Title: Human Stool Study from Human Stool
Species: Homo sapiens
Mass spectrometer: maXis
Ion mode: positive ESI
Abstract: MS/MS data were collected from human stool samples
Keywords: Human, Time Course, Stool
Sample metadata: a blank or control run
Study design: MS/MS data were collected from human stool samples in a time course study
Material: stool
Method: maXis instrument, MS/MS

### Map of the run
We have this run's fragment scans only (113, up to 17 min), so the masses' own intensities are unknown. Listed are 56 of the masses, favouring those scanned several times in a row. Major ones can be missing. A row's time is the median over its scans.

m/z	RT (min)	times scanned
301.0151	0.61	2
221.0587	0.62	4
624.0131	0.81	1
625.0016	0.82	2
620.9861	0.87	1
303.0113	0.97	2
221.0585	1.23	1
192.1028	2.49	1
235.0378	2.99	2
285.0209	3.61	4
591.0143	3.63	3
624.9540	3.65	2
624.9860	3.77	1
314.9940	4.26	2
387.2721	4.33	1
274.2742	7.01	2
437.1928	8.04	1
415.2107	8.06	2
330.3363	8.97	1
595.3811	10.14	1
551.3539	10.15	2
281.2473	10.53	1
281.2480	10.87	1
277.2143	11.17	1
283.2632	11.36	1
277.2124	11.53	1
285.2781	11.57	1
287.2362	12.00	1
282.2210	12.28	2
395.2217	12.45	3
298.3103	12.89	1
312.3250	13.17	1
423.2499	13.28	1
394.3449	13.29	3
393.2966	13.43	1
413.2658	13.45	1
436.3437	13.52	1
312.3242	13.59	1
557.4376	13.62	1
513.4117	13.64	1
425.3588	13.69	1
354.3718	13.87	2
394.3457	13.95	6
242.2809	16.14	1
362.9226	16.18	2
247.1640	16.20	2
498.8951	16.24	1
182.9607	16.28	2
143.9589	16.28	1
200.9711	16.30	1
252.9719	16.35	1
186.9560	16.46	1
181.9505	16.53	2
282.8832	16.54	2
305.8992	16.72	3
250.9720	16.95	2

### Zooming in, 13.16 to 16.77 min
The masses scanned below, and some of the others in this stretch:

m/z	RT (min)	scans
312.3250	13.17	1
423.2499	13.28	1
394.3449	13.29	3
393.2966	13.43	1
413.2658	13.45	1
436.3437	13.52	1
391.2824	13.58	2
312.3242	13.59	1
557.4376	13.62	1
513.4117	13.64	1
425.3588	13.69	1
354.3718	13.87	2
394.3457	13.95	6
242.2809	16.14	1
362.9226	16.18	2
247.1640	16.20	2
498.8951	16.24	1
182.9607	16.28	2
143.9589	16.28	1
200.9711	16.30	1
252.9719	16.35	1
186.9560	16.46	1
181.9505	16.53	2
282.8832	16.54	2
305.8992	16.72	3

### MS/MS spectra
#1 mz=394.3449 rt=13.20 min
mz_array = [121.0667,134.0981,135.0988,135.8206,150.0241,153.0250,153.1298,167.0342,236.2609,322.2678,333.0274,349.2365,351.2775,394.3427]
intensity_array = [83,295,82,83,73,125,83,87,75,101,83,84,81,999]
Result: Ion formula probably C28H44N+. A better scan would help confirm this.

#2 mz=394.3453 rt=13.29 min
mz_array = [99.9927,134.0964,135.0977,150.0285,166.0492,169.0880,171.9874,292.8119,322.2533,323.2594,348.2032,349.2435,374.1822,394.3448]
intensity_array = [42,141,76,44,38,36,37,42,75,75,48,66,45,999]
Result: Ion formula probably C28H44N+. A better scan would help confirm this.

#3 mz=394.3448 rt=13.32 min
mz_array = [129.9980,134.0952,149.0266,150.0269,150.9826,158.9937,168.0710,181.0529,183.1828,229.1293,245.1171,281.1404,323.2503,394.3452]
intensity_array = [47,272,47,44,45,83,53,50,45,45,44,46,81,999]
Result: Ion formula probably C28H44N+. A better scan would help confirm this.

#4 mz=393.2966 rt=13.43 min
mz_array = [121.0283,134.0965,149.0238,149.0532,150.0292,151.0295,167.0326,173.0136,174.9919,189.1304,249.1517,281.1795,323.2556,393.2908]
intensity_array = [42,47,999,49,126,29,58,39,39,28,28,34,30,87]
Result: Ion formula probably C22H42NaO4+. A better scan would help confirm this.

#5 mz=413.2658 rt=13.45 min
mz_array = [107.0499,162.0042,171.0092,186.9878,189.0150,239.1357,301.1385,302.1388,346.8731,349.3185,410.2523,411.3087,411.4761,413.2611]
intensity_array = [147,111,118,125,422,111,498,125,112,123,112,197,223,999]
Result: Ion formula probably C24H38NaO4+.

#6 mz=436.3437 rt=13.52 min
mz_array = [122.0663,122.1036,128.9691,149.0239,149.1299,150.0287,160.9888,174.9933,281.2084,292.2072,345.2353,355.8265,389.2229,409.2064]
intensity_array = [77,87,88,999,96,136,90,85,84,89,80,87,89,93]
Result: Ion formula probably C26H46NO4+. Estimated probability 0.86. Likely class: Benzene and substituted derivatives.
Ranked candidates for C26H42O4 [M+NH4]+: Diisononyl phthalate, CC(C)CCCCCCOC(=O)c1ccccc1C(=O)OCCCCCCC(C)C 25%; Octyl decyl phthalate, CCCCCCCCCCOC(=O)c1ccccc1C(=O)OCCCCCCCC 7%; Dinonyl phthalate, CCCCCCCCCOC(=O)c1ccccc1C(=O)OCCCCCCCCC 7%; 2-(16-methylheptadecan-7-yloxycarbonyl)benzoic acid, CCCCCCC(CCCCCCCCC(C)C)OC(=O)c1ccccc1C(=O)O 3%; none of these 58%

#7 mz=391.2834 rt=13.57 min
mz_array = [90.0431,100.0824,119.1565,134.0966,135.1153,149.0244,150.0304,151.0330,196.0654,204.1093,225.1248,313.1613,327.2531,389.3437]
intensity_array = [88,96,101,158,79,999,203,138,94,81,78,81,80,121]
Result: Ion formula probably C24H39O4+. Estimated probability 0.86. Likely class: Benzene and substituted derivatives.

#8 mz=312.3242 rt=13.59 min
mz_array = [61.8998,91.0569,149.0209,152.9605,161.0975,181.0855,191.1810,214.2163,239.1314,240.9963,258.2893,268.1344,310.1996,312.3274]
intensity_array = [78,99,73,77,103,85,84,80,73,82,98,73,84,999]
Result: Ion formula probably C20H42NO+. A better scan would help confirm this.

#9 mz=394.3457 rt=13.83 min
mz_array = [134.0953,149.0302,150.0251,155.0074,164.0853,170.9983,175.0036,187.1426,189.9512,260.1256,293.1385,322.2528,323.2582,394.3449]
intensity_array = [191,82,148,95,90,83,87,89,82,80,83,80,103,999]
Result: Ion formula probably C28H44N+. A better scan would help confirm this.

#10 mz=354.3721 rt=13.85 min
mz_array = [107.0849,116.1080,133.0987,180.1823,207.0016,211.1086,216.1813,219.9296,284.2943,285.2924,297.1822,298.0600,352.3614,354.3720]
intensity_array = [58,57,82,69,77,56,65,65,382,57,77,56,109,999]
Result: Assigned product ions: 284.2943 C18H38NO+, 107.0849 C8H11+. Ion formula probably C23H48NO+.

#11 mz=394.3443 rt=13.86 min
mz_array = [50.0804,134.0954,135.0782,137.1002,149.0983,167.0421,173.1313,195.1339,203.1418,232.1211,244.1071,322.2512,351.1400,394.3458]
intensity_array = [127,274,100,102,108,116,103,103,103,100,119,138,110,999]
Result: Ion formula probably C28H44N+. A better scan would help confirm this.

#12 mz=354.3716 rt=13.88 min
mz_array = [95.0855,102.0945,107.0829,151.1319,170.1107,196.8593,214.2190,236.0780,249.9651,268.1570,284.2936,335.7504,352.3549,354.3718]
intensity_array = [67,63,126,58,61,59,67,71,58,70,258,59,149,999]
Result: Composition C23H48NO+; not identified further. A better scan would help confirm this.

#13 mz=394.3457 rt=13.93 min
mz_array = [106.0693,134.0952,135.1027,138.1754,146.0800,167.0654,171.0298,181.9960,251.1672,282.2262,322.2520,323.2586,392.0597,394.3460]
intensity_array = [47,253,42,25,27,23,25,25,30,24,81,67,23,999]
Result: Fragments: 322.2520 C23H32N+, 134.0952 C9H12N+. Likely formula C28H43N ([M+H]+, ion C28H44N+). Estimated probability 0.87. Likely class: Benzene and substituted derivatives.

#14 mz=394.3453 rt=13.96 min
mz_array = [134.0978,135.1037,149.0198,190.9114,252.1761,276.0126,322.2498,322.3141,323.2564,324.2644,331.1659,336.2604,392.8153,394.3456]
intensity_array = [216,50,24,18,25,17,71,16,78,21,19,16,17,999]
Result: [M+H]+ of C28H43N, probably DODPA, CC(C)(C)CC(C)(C)c1ccc(Nc2ccc(C(C)(C)CC(C)(C)C)cc2)cc1. Estimated probability 0.79. Likely class: Benzene and substituted derivatives.
Ranked candidates for C28H43N [M+H]+: DODPA, CC(C)(C)CC(C)(C)c1ccc(Nc2ccc(C(C)(C)CC(C)(C)C)cc2)cc1 79%; CCC(C)CC(C)(C)c1ccc(Nc2ccc(C(C)(C)CC(C)(C)C)cc2)cc1 4%; none of these 17%

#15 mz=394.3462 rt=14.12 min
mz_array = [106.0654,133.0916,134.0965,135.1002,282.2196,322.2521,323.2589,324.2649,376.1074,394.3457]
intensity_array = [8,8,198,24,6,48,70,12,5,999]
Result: Fragment formulas: 322.2521 C23H32N+, 134.0965 C9H12N+. [M+H]+ of C28H43N, probably DODPA, CC(C)(C)CC(C)(C)c1ccc(Nc2ccc(C(C)(C)CC(C)(C)C)cc2)cc1. Estimated probability 0.71. Likely class: Benzene and substituted derivatives.
Ranked candidates for C28H43N [M+H]+: DODPA, CC(C)(C)CC(C)(C)c1ccc(Nc2ccc(C(C)(C)CC(C)(C)C)cc2)cc1 71%; CCCCCC(C)(C)c1ccc(Nc2ccc(C(C)(C)CCCCC)cc2)cc1 12%; CCC(C)(C)C(C)(C)c1ccc(Nc2ccc(C(C)(C)C(C)(C)CC)cc2)cc1 4%; none of these 13%

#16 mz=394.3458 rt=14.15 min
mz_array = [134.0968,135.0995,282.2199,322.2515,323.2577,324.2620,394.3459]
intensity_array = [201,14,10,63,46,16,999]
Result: [M+H]+ of C28H43N, probably DODPA, CC(C)(C)CC(C)(C)c1ccc(Nc2ccc(C(C)(C)CC(C)(C)C)cc2)cc1. Estimated probability 0.71. Likely class: Benzene and substituted derivatives.
Ranked candidates for C28H43N [M+H]+: DODPA, CC(C)(C)CC(C)(C)c1ccc(Nc2ccc(C(C)(C)CC(C)(C)C)cc2)cc1 71%; CCCCCC(C)(C)c1ccc(Nc2ccc(C(C)(C)CCCCC)cc2)cc1 12%; CCC(C)(C)C(C)(C)c1ccc(Nc2ccc(C(C)(C)C(C)(C)CC)cc2)cc1 4%; none of these 13%

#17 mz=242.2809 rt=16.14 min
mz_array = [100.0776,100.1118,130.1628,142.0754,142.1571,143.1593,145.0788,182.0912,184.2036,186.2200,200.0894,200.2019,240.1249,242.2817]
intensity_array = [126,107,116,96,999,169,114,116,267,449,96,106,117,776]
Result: Composition C16H36N+; not identified further. A better scan would help confirm this. Some main peaks are unassigned, so the spectrum may be mixed.

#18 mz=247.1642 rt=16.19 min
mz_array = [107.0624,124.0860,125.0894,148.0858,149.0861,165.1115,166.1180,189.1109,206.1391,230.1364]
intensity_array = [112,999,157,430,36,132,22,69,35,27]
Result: Ion formula probably C12H19N6+. A better scan would help confirm this. Estimated probability 0.80.

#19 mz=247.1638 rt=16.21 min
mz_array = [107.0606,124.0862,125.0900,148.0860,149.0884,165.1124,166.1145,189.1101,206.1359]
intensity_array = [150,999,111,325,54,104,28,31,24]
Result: Ion formula probably C12H19N6+. Estimated probability 0.74.

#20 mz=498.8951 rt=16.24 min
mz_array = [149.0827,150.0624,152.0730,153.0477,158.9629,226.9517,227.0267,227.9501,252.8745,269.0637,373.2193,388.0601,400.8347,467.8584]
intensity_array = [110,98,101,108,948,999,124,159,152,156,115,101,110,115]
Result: Likely inorganic or metal-containing ion. A better scan would help confirm this. Estimated probability 0.55.

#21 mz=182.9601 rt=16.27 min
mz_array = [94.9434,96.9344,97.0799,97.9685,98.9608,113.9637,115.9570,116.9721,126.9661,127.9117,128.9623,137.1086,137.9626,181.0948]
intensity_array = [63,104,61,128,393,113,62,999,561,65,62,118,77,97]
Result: Likely inorganic or metal-containing ion. A better scan would help confirm this. Estimated probability 0.78.

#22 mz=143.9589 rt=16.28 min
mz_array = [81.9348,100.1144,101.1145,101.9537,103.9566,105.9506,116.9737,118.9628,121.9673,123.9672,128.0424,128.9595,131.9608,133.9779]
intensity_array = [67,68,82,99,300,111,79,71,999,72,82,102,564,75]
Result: Likely inorganic or metal-containing ion. Estimated probability 0.80.

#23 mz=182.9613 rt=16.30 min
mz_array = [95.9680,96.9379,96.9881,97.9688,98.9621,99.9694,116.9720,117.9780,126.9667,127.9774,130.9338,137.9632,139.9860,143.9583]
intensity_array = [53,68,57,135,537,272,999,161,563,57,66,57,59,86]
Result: Likely inorganic or metal-containing ion. Estimated probability 0.80.

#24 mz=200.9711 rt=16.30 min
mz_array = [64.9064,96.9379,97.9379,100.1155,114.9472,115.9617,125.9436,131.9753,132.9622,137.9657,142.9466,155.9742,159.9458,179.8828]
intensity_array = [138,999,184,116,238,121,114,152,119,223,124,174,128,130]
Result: Unassigned.

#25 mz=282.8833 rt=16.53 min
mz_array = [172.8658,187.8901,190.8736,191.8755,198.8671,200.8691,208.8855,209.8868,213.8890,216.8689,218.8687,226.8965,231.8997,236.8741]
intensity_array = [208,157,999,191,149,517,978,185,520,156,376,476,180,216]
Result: Likely inorganic or metal-containing ion. Estimated probability 0.80.

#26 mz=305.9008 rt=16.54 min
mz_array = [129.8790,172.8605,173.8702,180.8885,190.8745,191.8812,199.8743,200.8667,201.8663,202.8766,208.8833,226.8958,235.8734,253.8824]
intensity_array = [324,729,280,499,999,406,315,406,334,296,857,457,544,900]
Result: Likely inorganic or metal-containing ion. Estimated probability 0.80.

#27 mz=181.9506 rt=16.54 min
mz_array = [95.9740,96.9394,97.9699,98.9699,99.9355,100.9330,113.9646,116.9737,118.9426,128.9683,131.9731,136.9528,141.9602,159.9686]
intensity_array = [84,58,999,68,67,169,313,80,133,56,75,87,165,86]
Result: Likely inorganic or metal-containing ion. Estimated probability 0.80.

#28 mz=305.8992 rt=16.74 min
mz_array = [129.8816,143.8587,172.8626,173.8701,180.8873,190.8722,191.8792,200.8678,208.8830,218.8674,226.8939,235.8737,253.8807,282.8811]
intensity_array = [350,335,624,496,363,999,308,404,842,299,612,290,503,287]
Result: Likely inorganic or metal-containing ion. A better scan would help confirm this. Estimated probability 0.78.

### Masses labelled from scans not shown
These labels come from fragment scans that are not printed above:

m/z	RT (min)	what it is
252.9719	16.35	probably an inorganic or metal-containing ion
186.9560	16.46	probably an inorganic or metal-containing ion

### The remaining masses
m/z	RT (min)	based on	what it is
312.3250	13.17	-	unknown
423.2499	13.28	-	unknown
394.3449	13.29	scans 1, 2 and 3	tentatively C28H44N+
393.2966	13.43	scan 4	tentatively C22H42NaO4+
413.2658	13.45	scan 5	tentatively C24H38NaO4+
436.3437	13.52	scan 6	tentatively C26H46NO4+
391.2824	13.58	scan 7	tentatively C24H39O4+
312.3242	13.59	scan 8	tentatively C20H42NO+
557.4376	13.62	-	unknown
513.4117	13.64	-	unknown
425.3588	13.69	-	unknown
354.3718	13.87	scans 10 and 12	tentatively C23H48NO+
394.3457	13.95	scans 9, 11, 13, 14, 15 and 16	likely DODPA, C28H43N [M+H]+, usually a lab contaminant
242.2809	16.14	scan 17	probably C16H36N+ (the spectrum may be mixed)
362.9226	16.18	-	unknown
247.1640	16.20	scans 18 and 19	tentatively C12H19N6+
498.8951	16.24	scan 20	probably an inorganic or metal-containing ion
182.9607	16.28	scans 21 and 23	probably an inorganic or metal-containing ion
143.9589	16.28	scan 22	probably an inorganic or metal-containing ion
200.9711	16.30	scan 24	unknown
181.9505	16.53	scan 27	probably an inorganic or metal-containing ion
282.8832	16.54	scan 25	probably an inorganic or metal-containing ion
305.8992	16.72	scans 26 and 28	probably an inorganic or metal-containing ion